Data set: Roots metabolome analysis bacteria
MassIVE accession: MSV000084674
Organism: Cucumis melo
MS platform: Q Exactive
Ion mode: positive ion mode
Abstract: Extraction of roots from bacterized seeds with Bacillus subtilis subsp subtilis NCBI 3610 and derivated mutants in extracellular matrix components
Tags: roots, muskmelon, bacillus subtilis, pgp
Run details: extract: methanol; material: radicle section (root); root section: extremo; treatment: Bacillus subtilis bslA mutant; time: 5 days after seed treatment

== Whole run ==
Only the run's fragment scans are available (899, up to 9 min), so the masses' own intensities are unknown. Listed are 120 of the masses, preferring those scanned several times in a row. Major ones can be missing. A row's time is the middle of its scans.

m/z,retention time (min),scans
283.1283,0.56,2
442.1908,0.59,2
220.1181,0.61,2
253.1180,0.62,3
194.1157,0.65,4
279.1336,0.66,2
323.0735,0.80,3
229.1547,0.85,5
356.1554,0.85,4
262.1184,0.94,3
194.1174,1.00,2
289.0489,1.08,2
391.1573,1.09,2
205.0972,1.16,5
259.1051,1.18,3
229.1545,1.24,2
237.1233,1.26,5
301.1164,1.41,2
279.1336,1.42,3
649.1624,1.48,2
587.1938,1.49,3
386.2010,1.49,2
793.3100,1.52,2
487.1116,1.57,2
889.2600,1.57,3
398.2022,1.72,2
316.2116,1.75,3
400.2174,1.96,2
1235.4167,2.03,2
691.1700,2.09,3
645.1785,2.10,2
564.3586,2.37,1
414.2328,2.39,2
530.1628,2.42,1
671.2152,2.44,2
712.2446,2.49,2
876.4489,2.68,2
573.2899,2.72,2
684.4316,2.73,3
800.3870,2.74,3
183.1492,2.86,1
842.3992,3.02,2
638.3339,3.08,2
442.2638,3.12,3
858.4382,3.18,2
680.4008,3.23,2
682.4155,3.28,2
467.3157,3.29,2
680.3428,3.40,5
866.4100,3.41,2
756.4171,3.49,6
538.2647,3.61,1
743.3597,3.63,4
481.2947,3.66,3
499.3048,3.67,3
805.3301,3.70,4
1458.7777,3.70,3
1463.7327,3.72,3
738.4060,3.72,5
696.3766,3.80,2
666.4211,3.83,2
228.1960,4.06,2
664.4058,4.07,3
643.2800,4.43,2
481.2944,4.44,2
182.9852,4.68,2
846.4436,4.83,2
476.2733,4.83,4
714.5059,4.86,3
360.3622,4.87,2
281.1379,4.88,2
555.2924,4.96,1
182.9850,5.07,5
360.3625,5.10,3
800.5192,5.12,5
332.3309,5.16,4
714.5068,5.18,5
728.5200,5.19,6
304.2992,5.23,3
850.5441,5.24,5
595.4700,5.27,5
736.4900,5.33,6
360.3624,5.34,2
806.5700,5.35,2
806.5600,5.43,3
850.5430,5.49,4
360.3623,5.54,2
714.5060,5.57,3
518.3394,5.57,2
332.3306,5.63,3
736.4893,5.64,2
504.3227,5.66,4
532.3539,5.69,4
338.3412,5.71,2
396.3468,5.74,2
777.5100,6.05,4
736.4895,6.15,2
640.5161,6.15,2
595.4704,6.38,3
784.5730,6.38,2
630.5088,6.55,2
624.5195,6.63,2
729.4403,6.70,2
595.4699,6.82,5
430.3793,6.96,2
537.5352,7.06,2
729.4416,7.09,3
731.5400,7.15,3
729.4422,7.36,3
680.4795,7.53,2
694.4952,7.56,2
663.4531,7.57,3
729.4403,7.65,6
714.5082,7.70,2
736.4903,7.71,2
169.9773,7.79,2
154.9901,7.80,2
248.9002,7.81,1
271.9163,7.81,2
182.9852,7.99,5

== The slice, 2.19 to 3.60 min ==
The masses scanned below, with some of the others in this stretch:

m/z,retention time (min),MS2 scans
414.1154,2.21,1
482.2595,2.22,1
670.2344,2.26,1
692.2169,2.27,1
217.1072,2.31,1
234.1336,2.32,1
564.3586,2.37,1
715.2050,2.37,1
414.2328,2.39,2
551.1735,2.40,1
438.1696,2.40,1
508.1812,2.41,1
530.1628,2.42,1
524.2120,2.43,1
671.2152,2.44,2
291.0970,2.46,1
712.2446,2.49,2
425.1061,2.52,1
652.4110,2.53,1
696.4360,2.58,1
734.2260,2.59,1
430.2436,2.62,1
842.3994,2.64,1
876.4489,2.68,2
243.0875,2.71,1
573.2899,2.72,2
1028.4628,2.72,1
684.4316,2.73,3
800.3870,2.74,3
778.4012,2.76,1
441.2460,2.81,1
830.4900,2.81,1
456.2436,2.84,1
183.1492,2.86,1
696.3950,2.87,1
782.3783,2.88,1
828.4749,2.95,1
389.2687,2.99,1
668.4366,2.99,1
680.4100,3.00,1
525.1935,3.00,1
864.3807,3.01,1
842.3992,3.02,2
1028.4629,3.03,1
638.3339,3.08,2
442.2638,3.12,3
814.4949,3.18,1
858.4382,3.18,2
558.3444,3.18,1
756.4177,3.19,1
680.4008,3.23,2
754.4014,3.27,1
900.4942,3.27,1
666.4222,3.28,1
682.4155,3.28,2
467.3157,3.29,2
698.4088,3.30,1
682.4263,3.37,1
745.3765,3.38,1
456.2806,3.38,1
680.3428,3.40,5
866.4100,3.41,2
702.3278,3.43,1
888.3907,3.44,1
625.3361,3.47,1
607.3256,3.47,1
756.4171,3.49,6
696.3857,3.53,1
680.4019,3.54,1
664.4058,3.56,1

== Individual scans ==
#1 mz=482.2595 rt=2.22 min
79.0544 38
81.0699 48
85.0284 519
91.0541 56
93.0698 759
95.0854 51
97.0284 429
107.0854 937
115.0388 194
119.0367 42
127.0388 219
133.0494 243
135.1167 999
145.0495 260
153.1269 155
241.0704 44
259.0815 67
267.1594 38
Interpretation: Likely formula C21H36O11 ([M+NH4]+, ion C21H40NO11+). Confidence 0.99.
Fragment ions:
  259.0815 = C11H15O7+
  241.0704 = C11H13O6+
  153.1269 = C10H17O+
  145.0495 = C6H9O4+
  135.1167 = C10H15+
  133.0494 = C5H9O4+
  127.0388 = C6H7O3+
  115.0388 = C5H7O3+
  107.0854 = C8H11+
  97.0284 = C5H5O2+
  95.0854 = C7H11+
  93.0698 = C7H9+
  91.0541 = C7H7+
  85.0284 = C4H5O2+
  81.0699 = C6H9+

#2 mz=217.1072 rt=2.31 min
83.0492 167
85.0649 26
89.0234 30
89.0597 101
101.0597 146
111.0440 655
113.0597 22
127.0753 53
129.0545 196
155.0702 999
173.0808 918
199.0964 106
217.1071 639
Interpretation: The ion is C10H17O5+. Confidence 0.99.
Fragment ions:
  217.1071 = C10H17O5+ precursor
  199.0964 = C10H15O4+ loss of H2O
  173.0808 = C8H13O4+ loss of C2H4O
  155.0702 = C8H11O3+ loss of C2H6O2
  129.0545 = C6H9O3+ loss of C4H8O2
  127.0753 = C7H11O2+ loss of C3H6O3
  111.0440 = C6H7O2+
  101.0597 = C5H9O2+
  89.0597 = C4H9O2+
  83.0492 = C5H7O+

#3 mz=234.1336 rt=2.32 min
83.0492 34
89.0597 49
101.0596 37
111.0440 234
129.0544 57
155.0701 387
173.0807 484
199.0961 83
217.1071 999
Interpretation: The ion is C10H20NO5+. Confidence 1.00.
Fragment ions:
  217.1071 = C10H17O5+ loss of NH3
  199.0961 = C10H15O4+ loss of H2O + NH3
  173.0807 = C8H13O4+ loss of C2H7NO
  155.0701 = C8H11O3+
  129.0544 = C6H9O3+
  111.0440 = C6H7O2+
  89.0597 = C4H9O2+

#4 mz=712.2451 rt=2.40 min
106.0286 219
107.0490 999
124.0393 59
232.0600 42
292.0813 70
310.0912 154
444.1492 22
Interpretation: Ion formula probably C30H43NNaO17+. Another ion of the same compound would help confirm this. Confidence 0.59.
Fragment ions:
  310.0912 = C14H16NO7+
  292.0813 = C14H14NO6+
  232.0600 = C12H10NO4+
  124.0393 = C6H6NO2+
  107.0490 = C7H7O+
  106.0286 = C6H4NO+

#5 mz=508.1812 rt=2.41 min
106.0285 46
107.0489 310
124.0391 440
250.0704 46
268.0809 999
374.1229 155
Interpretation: Ion formula probably C24H30NO11+. Confidence 0.85.
Fragment ions:
  374.1229 = C19H20NO7+
  268.0809 = C12H14NO6+
  250.0704 = C12H12NO5+
  124.0391 = C6H6NO2+
  107.0489 = C7H7O+
  106.0285 = C6H4NO+

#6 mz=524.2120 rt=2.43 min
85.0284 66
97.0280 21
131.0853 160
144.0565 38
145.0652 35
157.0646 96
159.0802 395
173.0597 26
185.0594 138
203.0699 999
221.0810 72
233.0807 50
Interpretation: Likely formula C25H30O11 ([M+NH4]+, ion C25H34NO11+). Confidence 0.99.
Fragment ions:
  233.0807 = C13H13O4+
  221.0810 = C12H13O4+
  203.0699 = C12H11O3+
  185.0594 = C12H9O2+
  159.0802 = C11H11O+
  157.0646 = C11H9O+
  131.0853 = C10H11+
  85.0284 = C4H5O2+

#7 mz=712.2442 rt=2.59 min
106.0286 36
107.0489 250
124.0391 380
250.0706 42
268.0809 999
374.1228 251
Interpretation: Level 4: C32H42NO17+.
Fragment ions:
  374.1228 = C19H20NO7+
  268.0809 = C12H14NO6+
  250.0706 = C12H12NO5+
  107.0489 = C7H7O+

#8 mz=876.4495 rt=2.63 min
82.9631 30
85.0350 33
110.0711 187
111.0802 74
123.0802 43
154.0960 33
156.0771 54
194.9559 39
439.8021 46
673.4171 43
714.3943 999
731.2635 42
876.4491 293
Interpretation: Mass differences fit C6H10O5 to 714.3943. Fragments with one fitting formula: 111.0802 C7H11O+, 110.0711 C5H8N3+. Often a marker: 110.0711 (histidine immonium); isomers are possible.

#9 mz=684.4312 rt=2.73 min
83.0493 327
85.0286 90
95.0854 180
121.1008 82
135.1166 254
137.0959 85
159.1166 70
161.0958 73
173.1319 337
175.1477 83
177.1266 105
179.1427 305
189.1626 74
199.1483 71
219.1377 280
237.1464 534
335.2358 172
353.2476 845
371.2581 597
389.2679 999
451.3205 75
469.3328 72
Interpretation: Likely formula C36H58O11 ([M+NH4]+, ion C36H62NO11+). Confidence 0.86.
Fragment ions:
  389.2679 = C24H37O4+
  371.2581 = C24H35O3+
  353.2476 = C24H33O2+
  335.2358 = C24H31O+
  219.1377 = C14H19O2+
  199.1483 = C15H19+
  179.1427 = C12H19O+
  177.1266 = C12H17O+
  175.1477 = C13H19+
  173.1319 = C13H17+
  161.0958 = C11H13O+
  159.1166 = C12H15+
  137.0959 = C9H13O+
  135.1166 = C10H15+
  121.1008 = C9H13+
  95.0854 = C7H11+
  85.0286 = C4H5O2+
  83.0493 = C5H7O+

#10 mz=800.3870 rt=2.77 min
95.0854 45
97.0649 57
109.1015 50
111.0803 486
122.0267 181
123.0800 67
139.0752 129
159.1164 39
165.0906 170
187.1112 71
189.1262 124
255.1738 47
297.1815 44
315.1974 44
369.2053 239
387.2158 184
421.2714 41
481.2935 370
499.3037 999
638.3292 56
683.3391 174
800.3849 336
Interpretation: Likely formula C39H61NO14S ([M+H]+, ion C39H62NO14S+). Confidence 0.74.
Ranked candidates for C39H61NO14S [M+H]+:
  CC1(C)C(=O)C(OC2OC(CO)C(O)C(O)C2O)CC2C1=CCC1C2(C)C(=O)CC2(C)C(C(C)(O)C(=O)CC(SCC(N)C(=O)O)C(C)(C)O)C(O)CC12C (in silico), p=0.14
  not listed, p=0.86
Fragment ions:
  800.3849 = C39H62NO14S+ precursor
  683.3391 = C38H51O11+
  499.3037 = C30H43O6+
  481.2935 = C30H41O5+
  387.2158 = C23H31O5+
  369.2053 = C23H29O4+
  315.1974 = C17H31O3S+
  255.1738 = C18H23O+
  189.1262 = C13H17O+
  187.1112 = C13H15O+
  165.0906 = C10H13O2+
  139.0752 = C8H11O2+
  123.0800 = C8H11O+
  122.0267 = C3H8NO2S+
  111.0803 = C7H11O+
  109.1015 = C8H13+
  97.0649 = C6H9O+
  95.0854 = C7H11+

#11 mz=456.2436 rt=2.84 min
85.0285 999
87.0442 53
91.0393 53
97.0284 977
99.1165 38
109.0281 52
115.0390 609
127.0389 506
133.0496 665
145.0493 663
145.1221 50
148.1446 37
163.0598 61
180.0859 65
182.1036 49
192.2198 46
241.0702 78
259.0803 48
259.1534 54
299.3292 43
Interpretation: Likely formula C19H34O11 ([M+NH4]+, ion C19H38NO11+). Confidence 0.99.
Fragment ions:
  259.1534 = C13H23O5+
  241.0702 = C11H13O6+
  180.0859 = C6H14NO5+
  163.0598 = C6H11O5+
  145.1221 = C8H17O2+
  145.0493 = C6H9O4+
  133.0496 = C5H9O4+
  127.0389 = C6H7O3+
  115.0390 = C5H7O3+
  109.0281 = C6H5O2+
  97.0284 = C5H5O2+
  91.0393 = C3H7O3+
  87.0442 = C4H7O2+
  85.0285 = C4H5O2+

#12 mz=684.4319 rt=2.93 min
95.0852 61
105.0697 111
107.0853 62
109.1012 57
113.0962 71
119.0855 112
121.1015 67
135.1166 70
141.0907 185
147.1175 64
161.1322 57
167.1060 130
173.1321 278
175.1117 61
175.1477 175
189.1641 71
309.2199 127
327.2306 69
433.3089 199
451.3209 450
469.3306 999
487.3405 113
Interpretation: Likely formula C36H58O11 ([M+NH4]+, ion C36H62NO11+). Some main peaks are unassigned, so the spectrum may be mixed.

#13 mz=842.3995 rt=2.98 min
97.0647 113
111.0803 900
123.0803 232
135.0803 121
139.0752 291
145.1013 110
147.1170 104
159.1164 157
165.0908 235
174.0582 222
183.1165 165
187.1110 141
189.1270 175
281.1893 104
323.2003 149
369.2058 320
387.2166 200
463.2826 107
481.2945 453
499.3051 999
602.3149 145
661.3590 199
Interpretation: Ion formula probably C41H64NO15S+. Confidence 0.69.
Fragment ions:
  499.3051 = C30H43O6+
  481.2945 = C30H41O5+
  463.2826 = C30H39O4+
  387.2166 = C23H31O5+
  369.2058 = C23H29O4+
  323.2003 = C22H27O2+
  281.1893 = C20H25O+
  189.1270 = C13H17O+
  187.1110 = C13H15O+
  183.1165 = C14H15+
  174.0582 = C7H12NO2S+
  165.0908 = C10H13O2+
  159.1164 = C12H15+
  147.1170 = C11H15+
  145.1013 = C11H13+
  139.0752 = C8H11O2+
  135.0803 = C9H11O+
  123.0803 = C8H11O+
  111.0803 = C7H11O+
  97.0647 = C6H9O+

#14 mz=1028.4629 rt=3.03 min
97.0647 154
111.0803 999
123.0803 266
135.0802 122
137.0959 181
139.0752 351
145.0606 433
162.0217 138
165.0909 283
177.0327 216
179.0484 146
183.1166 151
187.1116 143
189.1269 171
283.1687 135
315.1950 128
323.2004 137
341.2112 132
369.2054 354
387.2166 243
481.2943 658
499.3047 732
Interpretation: Likely formula C48H73N3O19S ([M+H]+, ion C48H74N3O19S+). Confidence 0.73.
Fragment ions:
  315.1950 = C20H27O3+
  189.1269 = C13H17O+
  187.1116 = C13H15O+
  183.1166 = C14H15+
  165.0909 = C10H13O2+
  162.0217 = C5H8NO3S+
  145.0606 = C5H9N2O3+
  139.0752 = C8H11O2+
  137.0959 = C9H13O+
  135.0802 = C9H11O+
  123.0803 = C8H11O+
  111.0803 = C7H11O+
  97.0647 = C6H9O+

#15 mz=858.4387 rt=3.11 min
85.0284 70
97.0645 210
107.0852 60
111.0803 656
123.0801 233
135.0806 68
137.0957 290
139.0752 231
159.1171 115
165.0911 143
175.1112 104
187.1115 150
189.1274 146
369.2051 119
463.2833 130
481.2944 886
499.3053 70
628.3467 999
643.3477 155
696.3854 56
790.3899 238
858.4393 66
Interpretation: Fragments with one fitting formula: 159.1171 C12H15+, 137.0957 C9H13O+, 135.0806 C9H11O+, 123.0801 C8H11O+, 111.0803 C7H11O+, 107.0852 C8H11+, 97.0645 C6H9O+, 85.0284 C4H5O2+.

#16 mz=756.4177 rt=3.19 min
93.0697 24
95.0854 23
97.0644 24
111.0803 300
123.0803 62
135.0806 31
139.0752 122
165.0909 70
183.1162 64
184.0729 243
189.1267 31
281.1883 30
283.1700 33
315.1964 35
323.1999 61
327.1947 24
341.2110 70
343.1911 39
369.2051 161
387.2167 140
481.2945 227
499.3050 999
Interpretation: Likely formula C38H58O14 ([M+NH4]+, ion C38H62NO14+). Confidence 0.72.
Ranked candidates for C38H58O14 [M+NH4]+:
  CC(=O)OC(C)(C)C=CC(=O)C(C)(O)C1C(O)CC2(C)C3C(O)C=C4C(CC(OC5OC(CO)C(O)C(O)C5O)C(O)C4(C)C)C3(C)C(=O)CC12C (in silico), p=0.10
  not listed, p=0.90
Fragment ions:
  499.3050 = C30H43O6+
  387.2167 = C23H31O5+
  369.2051 = C23H29O4+
  341.2110 = C22H29O3+
  323.1999 = C22H27O2+
  183.1162 = C14H15+
  165.0909 = C10H13O2+
  139.0752 = C8H11O2+
  123.0803 = C8H11O+
  111.0803 = C7H11O+

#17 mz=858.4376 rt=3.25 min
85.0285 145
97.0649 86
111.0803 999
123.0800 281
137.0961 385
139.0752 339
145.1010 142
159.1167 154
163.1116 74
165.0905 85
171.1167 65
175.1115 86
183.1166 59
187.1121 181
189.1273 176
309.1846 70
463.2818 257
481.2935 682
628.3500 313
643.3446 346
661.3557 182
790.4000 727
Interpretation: Fragments with one fitting formula: 171.1167 C13H15+, 163.1116 C11H15O+, 159.1167 C12H15+, 145.1010 C11H13+, 137.0961 C9H13O+, 111.0803 C7H11O+, 97.0649 C6H9O+, 85.0285 C4H5O2+.

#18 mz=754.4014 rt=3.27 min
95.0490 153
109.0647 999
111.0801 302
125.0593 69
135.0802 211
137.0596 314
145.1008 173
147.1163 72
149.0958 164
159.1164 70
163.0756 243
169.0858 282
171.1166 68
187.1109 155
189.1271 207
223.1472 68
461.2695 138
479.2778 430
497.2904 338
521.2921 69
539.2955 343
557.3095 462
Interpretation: Ion formula probably C38H60NO14+. Confidence 0.86.
Fragment ions:
  557.3095 = C32H45O8+
  497.2904 = C30H41O6+
  223.1472 = C17H19+
  189.1271 = C13H17O+
  187.1109 = C13H15O+
  171.1166 = C13H15+
  169.0858 = C9H13O3+
  163.0756 = C10H11O2+
  159.1164 = C12H15+
  149.0958 = C10H13O+
  147.1163 = C11H15+
  145.1008 = C11H13+
  137.0596 = C8H9O2+
  135.0802 = C9H11O+
  125.0593 = C7H9O2+
  111.0801 = C7H11O+
  109.0647 = C7H9O+
  95.0490 = C6H7O+

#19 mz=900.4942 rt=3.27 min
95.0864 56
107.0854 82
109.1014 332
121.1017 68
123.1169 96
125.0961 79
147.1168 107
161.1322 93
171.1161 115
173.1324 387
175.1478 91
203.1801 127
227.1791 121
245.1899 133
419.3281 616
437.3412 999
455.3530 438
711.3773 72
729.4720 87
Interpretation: Likely formula C45H70O17 ([M+NH4]+, ion C45H74NO17+). Confidence 0.87.
Fragment ions:
  711.3773 = C33H59O16+
  455.3530 = C30H47O3+
  437.3412 = C30H45O2+
  245.1899 = C17H25O+
  227.1791 = C17H23+
  203.1801 = C15H23+
  175.1478 = C13H19+
  173.1324 = C13H17+
  171.1161 = C13H15+
  161.1322 = C12H17+
  147.1168 = C11H15+
  125.0961 = C8H13O+
  123.1169 = C9H15+
  121.1017 = C9H13+
  109.1014 = C8H13+
  107.0854 = C8H11+
  95.0864 = C7H11+

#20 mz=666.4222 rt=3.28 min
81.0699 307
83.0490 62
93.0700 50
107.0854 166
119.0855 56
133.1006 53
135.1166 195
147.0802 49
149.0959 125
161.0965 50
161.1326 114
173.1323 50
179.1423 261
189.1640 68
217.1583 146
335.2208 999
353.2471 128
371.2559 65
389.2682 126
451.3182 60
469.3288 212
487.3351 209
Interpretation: Ion formula probably C36H60NO10+. A better scan would help confirm this. Confidence 0.72.
Fragment ions:
  469.3288 = C30H45O4+
  389.2682 = C24H37O4+
  353.2471 = C24H33O2+
  335.2208 = C20H31O4+
  217.1583 = C15H21O+
  189.1640 = C14H21+
  179.1423 = C12H19O+
  173.1323 = C13H17+
  161.1326 = C12H17+
  161.0965 = C11H13O+
  149.0959 = C10H13O+
  147.0802 = C10H11O+
  135.1166 = C10H15+
  133.1006 = C10H13+
  119.0855 = C9H11+
  107.0854 = C8H11+
  93.0700 = C7H9+
  83.0490 = C5H7O+
  81.0699 = C6H9+

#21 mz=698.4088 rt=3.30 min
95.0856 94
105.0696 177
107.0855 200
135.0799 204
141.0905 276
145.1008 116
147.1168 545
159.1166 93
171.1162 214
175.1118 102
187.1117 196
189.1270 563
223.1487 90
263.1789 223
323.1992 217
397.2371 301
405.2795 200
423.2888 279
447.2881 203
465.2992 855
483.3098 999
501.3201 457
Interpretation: The ion is C36H60NO12+. Confidence 0.99.
Fragment ions:
  501.3201 = C30H45O6+
  323.1992 = C22H27O2+
  263.1789 = C20H23+
  223.1487 = C17H19+
  189.1270 = C13H17O+
  187.1117 = C13H15O+
  175.1118 = C12H15O+
  171.1162 = C13H15+
  159.1166 = C12H15+
  147.1168 = C11H15+
  145.1008 = C11H13+
  141.0905 = C8H13O2+
  135.0799 = C9H11O+
  107.0855 = C8H11+
  105.0696 = C8H9+
  95.0856 = C7H11+

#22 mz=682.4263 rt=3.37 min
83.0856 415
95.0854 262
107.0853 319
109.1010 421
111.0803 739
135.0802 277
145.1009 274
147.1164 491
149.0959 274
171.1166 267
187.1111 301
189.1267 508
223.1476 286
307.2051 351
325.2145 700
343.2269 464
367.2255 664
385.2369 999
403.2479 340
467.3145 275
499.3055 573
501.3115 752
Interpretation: Fragments with one fitting formula: 171.1166 C13H15+, 149.0959 C10H13O+, 147.1164 C11H15+, 145.1009 C11H13+, 135.0802 C9H11O+, 111.0803 C7H11O+, 109.1010 C8H13+, 107.0853 C8H11+, 95.0854 C7H11+, 83.0856 C6H11+.

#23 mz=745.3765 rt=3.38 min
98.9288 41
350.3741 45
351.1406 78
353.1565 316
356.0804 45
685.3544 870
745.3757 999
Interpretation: [M+Na]+ of C38H58O13; a weak lead is CC(=O)OC(C)(C)C=CC(=O)C(C)(O)C1C(O)CC2(C)C3CC=C4C(CC(OC5OC(CO)C(O)C(O)C5O)C(O)C4(C)C)C3(C)C(=O)CC12C or something close to it. Confidence 0.51.
Ranked candidates for C38H58O13 [M+Na]+:
  CC(=O)OC(C)(C)C=CC(=O)C(C)(O)C1C(O)CC2(C)C3CC=C4C(CC(OC5OC(CO)C(O)C(O)C5O)C(O)C4(C)C)C3(C)C(=O)CC12C, p=0.37
  CC(=O)OC(C)(C)C=CC(=O)C(C)(O)C1C(O)CC2(C)C3CC=C4C(CC(O)C(OC5OC(CO)C(O)C(O)C5O)C4(C)C)C3(C)C(=O)CC12C (in silico), p=0.04
  not listed, p=0.59
Fragment ions:
  745.3757 = C38H58NaO13+ precursor
  685.3544 = C36H54NaO11+ loss of C2H4O2
  353.1565 = C16H26NaO7+
  351.1406 = C16H24NaO7+

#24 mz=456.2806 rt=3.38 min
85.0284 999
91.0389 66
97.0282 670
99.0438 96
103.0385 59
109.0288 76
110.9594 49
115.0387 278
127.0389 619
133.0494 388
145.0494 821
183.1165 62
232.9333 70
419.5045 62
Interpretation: [M+NH4]+ of C20H38O10; a weak lead is CCCCCCCCOC1OC(COC2OC(C)C(O)C(O)C2O)C(O)C(O)C1O or something close to it. Confidence 0.52.
Fragment ions:
  183.1165 = C14H15+
  145.0494 = C6H9O4+
  133.0494 = C5H9O4+
  127.0389 = C6H7O3+
  115.0387 = C5H7O3+
  109.0288 = C6H5O2+
  103.0385 = C4H7O3+
  99.0438 = C5H7O2+
  97.0282 = C5H5O2+
  91.0389 = C3H7O3+
  85.0284 = C4H5O2+

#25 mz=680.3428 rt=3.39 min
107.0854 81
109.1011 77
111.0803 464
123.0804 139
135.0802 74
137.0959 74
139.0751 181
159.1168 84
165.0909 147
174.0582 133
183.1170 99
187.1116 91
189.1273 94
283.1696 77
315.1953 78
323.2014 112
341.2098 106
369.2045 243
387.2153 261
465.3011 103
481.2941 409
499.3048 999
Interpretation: Fragments with one fitting formula: 159.1168 C12H15+, 137.0959 C9H13O+, 135.0802 C9H11O+, 123.0804 C8H11O+, 111.0803 C7H11O+, 109.1011 C8H13+, 107.0854 C8H11+. Ranked ion formulas (unconfirmed): C38H50NO10+, score 0.47.

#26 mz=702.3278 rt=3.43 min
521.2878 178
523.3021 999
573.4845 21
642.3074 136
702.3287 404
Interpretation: Ion formula probably C35H53NNaO10S+. Confidence 0.64.
Fragment ions:
  702.3287 = C35H53NNaO10S+ precursor
  642.3074 = C33H49NNaO8S+ loss of C2H4O2

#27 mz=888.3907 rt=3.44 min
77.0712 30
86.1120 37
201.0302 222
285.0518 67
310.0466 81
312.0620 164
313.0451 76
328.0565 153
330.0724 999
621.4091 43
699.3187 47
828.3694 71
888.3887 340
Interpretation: Likely formula C42H63N3O14S ([M+Na]+, ion C42H63N3NaO14S+). Confidence 0.89.
Fragment ions:
  888.3887 = C42H63N3NaO14S+ precursor
  828.3694 = C40H59N3NaO12S+ loss of C2H4O2

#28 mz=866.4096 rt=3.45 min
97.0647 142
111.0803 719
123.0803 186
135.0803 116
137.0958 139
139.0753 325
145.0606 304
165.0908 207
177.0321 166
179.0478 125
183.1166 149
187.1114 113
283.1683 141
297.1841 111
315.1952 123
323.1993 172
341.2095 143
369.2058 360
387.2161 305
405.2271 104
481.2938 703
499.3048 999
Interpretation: Elutes with scan 27, and together they fit one molecule, C42H63N3O14S, as [M+Na]+ there and [M+H]+ here. That would make the ion C42H64N3O14S+.
Ranked candidates for C42H63N3O14S [M+H]+:
  CC(=O)OC(C)(C)C(CC(=O)C(C)(O)C1C(O)CC2(C)C3CC=C4C(CC(O)C(=O)C4(C)C)C3(C)C(=O)CC12C)SCC(NC(=O)CCC(N)C(=O)O)C(=O)NCC(=O)O (in silico), p=0.15
  not listed, p=0.85
Fragment ions:
  405.2271 = C23H33O6+
  315.1952 = C20H27O3+
  187.1114 = C13H15O+
  183.1166 = C14H15+
  179.0478 = C5H11N2O3S+
  177.0321 = C5H9N2O3S+
  165.0908 = C10H13O2+
  145.0606 = C5H9N2O3+
  139.0753 = C8H11O2+
  137.0958 = C9H13O+
  135.0803 = C9H11O+
  123.0803 = C8H11O+
  111.0803 = C7H11O+
  97.0647 = C6H9O+

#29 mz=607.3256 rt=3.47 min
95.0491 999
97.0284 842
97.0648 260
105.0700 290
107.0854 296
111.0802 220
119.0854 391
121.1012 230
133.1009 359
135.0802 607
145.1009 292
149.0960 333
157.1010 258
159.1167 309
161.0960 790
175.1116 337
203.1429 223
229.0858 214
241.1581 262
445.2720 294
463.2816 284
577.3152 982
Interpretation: Ion formula probably C36H47O8+. Another ion of the same compound would help confirm this. Confidence 0.89.
Fragment ions:
  577.3152 = C35H45O7+ loss of CH2O
  445.2720 = C30H37O3+
  241.1581 = C17H21O+
  229.0858 = C14H13O3+
  203.1429 = C14H19O+
  175.1116 = C12H15O+
  161.0960 = C11H13O+
  159.1167 = C12H15+
  157.1010 = C12H13+
  149.0960 = C10H13O+
  145.1009 = C11H13+
  135.0802 = C9H11O+
  133.1009 = C10H13+
  121.1012 = C9H13+
  119.0854 = C9H11+
  111.0802 = C7H11O+
  107.0854 = C8H11+
  105.0700 = C8H9+
  97.0648 = C6H9O+
  97.0284 = C5H5O2+
  95.0491 = C6H7O+

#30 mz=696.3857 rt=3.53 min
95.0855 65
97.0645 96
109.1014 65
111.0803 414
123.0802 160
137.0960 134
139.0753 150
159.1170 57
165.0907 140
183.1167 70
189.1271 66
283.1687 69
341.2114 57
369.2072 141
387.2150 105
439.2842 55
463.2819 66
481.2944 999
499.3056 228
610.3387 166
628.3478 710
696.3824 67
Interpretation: Fragments with one fitting formula: 159.1170 C12H15+, 137.0960 C9H13O+, 123.0802 C8H11O+, 111.0803 C7H11O+, 109.1014 C8H13+, 97.0645 C6H9O+, 95.0855 C7H11+. Ranked ion formulas (unconfirmed): C36H59NO10P+, score 0.23.

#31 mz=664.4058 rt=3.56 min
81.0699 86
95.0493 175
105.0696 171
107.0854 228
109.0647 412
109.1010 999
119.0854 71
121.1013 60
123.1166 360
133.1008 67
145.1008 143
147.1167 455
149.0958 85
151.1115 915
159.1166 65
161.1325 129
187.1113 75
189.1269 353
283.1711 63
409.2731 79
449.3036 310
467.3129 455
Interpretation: Likely formula C36H54O10 ([M+NH4]+, ion C36H58NO10+). Confidence 0.88.
Fragment ions:
  409.2731 = C27H37O3+
  189.1269 = C13H17O+
  187.1113 = C13H15O+
  161.1325 = C12H17+
  159.1166 = C12H15+
  151.1115 = C10H15O+
  149.0958 = C10H13O+
  147.1167 = C11H15+
  145.1008 = C11H13+
  133.1008 = C10H13+
  123.1166 = C9H15+
  121.1013 = C9H13+
  119.0854 = C9H11+
  109.1010 = C8H13+
  109.0647 = C7H9O+
  107.0854 = C8H11+
  105.0696 = C8H9+
  95.0493 = C6H7O+
  81.0699 = C6H9+

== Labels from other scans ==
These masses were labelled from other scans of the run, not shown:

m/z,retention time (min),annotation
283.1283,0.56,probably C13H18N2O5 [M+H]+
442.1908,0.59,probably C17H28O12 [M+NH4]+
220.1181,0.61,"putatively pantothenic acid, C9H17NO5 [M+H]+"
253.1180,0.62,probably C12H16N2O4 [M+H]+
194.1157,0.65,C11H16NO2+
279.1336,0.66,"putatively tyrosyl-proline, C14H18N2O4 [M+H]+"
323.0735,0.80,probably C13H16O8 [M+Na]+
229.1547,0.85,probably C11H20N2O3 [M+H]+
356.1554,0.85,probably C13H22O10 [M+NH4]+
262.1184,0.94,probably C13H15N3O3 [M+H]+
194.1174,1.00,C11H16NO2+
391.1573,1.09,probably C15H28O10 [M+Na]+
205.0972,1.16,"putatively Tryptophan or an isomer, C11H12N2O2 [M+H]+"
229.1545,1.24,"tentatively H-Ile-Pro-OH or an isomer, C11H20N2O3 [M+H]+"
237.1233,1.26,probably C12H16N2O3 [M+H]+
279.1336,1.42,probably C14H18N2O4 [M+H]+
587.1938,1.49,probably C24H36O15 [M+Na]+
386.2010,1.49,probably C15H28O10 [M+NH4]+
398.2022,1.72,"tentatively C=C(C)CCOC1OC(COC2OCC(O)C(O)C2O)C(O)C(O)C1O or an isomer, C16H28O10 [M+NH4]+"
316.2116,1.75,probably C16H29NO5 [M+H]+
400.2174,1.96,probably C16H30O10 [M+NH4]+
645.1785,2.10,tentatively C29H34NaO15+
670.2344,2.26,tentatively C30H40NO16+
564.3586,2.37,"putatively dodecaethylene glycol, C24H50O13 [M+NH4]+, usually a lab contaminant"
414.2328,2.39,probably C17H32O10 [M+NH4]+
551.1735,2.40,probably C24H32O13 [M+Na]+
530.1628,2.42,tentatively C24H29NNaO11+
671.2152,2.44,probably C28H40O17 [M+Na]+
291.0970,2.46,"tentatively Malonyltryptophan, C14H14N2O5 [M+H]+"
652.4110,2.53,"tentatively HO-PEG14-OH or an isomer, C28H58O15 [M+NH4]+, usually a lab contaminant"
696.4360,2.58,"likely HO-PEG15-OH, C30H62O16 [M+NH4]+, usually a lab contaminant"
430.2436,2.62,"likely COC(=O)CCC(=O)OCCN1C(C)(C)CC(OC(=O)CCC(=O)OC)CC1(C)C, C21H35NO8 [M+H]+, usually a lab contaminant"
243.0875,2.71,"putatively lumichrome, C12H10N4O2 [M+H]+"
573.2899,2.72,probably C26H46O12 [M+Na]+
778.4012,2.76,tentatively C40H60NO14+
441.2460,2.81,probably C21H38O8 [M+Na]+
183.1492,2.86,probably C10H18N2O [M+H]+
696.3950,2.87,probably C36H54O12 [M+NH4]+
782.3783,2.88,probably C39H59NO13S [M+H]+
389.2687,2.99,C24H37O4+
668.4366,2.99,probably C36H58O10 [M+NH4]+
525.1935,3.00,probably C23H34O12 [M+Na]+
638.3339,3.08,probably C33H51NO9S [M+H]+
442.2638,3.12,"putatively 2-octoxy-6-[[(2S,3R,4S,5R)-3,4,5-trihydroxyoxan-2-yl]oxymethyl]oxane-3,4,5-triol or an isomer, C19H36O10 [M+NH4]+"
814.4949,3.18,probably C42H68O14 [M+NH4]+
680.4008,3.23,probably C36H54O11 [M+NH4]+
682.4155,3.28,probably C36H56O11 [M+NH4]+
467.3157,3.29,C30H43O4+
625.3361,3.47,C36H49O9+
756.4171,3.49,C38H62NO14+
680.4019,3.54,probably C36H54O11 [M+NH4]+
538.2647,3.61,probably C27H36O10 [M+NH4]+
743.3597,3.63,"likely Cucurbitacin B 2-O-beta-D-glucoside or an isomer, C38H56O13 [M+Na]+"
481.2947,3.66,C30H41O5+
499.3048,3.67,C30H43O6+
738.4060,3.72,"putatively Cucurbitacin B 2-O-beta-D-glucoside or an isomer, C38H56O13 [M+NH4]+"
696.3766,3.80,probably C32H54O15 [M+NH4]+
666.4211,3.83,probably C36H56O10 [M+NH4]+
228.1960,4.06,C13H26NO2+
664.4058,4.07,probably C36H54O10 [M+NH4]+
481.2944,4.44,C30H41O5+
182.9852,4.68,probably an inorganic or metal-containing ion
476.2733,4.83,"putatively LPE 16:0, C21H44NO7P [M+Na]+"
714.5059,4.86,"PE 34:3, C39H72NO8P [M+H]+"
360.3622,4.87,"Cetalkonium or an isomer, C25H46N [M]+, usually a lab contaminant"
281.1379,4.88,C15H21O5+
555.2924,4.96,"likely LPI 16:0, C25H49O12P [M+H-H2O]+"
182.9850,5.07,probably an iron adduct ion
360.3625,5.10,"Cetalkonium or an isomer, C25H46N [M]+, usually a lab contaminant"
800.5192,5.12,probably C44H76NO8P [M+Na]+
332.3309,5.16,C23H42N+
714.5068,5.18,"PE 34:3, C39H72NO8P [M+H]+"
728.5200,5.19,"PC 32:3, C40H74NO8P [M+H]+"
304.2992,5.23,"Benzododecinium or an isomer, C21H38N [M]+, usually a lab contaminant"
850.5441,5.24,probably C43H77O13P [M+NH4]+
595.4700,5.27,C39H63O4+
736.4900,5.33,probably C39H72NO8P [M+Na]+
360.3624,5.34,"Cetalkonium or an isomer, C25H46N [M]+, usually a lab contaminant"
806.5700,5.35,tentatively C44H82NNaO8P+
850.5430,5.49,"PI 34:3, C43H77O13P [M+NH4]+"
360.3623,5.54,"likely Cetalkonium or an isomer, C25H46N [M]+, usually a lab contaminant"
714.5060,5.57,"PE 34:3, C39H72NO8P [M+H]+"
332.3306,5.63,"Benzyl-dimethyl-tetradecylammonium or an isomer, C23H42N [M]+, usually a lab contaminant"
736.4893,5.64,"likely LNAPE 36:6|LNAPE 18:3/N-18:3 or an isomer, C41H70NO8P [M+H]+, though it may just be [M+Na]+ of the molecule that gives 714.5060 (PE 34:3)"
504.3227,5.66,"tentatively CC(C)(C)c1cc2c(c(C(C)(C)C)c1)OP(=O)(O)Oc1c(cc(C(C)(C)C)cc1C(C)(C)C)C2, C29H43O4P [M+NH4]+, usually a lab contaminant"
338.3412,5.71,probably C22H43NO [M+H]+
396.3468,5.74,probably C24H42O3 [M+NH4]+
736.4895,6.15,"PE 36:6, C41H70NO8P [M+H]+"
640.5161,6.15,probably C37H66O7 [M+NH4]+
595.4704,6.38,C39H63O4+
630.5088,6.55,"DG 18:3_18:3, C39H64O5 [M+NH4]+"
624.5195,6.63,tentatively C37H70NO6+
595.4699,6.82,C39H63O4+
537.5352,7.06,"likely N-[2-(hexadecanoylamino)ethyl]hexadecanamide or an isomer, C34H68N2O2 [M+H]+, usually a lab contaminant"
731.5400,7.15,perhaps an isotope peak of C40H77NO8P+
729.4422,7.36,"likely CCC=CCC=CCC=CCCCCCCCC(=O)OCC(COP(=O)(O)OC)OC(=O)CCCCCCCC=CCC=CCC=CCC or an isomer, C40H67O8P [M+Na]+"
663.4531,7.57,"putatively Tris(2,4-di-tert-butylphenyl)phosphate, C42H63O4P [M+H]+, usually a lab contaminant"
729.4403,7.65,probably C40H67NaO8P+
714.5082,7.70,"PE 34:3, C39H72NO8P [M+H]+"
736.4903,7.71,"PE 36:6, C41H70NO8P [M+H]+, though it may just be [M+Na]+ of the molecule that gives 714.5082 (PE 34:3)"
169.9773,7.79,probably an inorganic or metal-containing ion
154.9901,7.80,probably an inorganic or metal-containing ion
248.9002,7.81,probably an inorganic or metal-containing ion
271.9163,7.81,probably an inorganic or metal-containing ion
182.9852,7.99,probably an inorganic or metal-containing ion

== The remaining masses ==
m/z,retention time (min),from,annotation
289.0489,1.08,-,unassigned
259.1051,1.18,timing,probably [M+Na]+ of the molecule that gives 237.1233 (C12H16N2O3)
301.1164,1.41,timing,probably [M+Na]+ of the molecule that gives 279.1336 (C14H18N2O4)
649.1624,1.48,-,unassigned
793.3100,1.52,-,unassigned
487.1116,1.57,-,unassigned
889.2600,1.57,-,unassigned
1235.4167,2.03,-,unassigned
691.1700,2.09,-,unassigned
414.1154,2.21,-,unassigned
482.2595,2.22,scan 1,probably C21H36O11 [M+NH4]+
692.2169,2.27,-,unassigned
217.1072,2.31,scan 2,C10H17O5+
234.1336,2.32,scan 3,C10H20NO5+
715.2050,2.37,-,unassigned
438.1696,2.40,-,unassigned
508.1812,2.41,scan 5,tentatively C24H30NO11+
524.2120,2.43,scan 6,probably C25H30O11 [M+NH4]+
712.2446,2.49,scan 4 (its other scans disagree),tentatively C30H43NNaO17+
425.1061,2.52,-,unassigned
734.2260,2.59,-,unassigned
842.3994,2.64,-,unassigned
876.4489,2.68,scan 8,unassigned
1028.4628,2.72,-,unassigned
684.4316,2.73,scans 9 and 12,probably C36H58O11 [M+NH4]+
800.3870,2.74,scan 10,probably C39H61NO14S [M+H]+
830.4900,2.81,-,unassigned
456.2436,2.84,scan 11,probably C19H34O11 [M+NH4]+
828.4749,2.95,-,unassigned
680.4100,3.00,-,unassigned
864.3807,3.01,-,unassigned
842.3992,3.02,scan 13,tentatively C41H64NO15S+
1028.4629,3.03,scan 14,probably C48H73N3O19S [M+H]+
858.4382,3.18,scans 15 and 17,unassigned
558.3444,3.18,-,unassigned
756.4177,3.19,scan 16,probably C38H58O14 [M+NH4]+
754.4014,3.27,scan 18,tentatively C38H60NO14+
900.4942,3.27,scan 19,probably C45H70O17 [M+NH4]+
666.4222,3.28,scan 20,tentatively C36H60NO10+
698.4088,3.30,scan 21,C36H60NO12+
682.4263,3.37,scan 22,unassigned
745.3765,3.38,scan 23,"tentatively CC(=O)OC(C)(C)C=CC(=O)C(C)(O)C1C(O)CC2(C)C3CC=C4C(CC(OC5OC(CO)C(O)C(O)C5O)C(O)C4(C)C)C3(C)C(=O)CC12C or an isomer, C38H58O13 [M+Na]+"
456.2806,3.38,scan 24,"tentatively CCCCCCCCOC1OC(COC2OC(C)C(O)C(O)C2O)C(O)C(O)C1O or an isomer, C20H38O10 [M+NH4]+"
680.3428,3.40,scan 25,unassigned
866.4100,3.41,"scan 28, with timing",probably [M+H]+ of the molecule that gives 888.3907 (C42H63N3O14S)
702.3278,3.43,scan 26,tentatively C35H53NNaO10S+
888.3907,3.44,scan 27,probably C42H63N3O14S [M+Na]+
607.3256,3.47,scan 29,tentatively C36H47O8+
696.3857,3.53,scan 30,unassigned
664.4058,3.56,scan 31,probably C36H54O10 [M+NH4]+
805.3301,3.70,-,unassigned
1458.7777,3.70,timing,probably [2M+NH4]+ of the molecule that gives 738.4060 (putatively Cucurbitacin B 2-O-beta-D-glucoside or an isomer)
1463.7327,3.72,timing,probably [2M+Na]+ of the molecule that gives 738.4060 (putatively Cucurbitacin B 2-O-beta-D-glucoside or an isomer)
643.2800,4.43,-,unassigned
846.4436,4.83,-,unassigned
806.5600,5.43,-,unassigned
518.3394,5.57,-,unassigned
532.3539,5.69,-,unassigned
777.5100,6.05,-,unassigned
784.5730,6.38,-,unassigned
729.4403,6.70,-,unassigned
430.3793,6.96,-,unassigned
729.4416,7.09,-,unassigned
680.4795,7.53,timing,"probably [M+NH4]+ of the molecule that gives 663.4531 (putatively Tris(2,4-di-tert-butylphenyl)phosphate), usually a lab contaminant"
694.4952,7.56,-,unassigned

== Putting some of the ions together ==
- At 1.26 min, 2 masses probably come from one molecule, C12H16N2O3: 237.1233 [M+H]+ and 259.1051 [M+Na]+.
- At 1.42 min, 2 masses probably come from one molecule, C14H18N2O4: 279.1336 [M+H]+ and 301.1164 [M+Na]+.
- At 3.44 min, 2 masses probably come from one molecule, C42H63N3O14S: 888.3907 [M+Na]+ and 866.4100 [M+H]+.
- At 3.72 min, 3 masses probably come from one molecule, putatively Cucurbitacin B 2-O-beta-D-glucoside or an isomer (C38H56O13): 738.4060 [M+NH4]+, 1463.7327 [2M+Na]+ and 1458.7777 [2M+NH4]+.
- At 7.57 min, 2 masses probably come from one molecule, putatively Tris(2,4-di-tert-butylphenyl)phosphate (C42H63O4P), usually a lab contaminant: 663.4531 [M+H]+ and 680.4795 [M+NH4]+.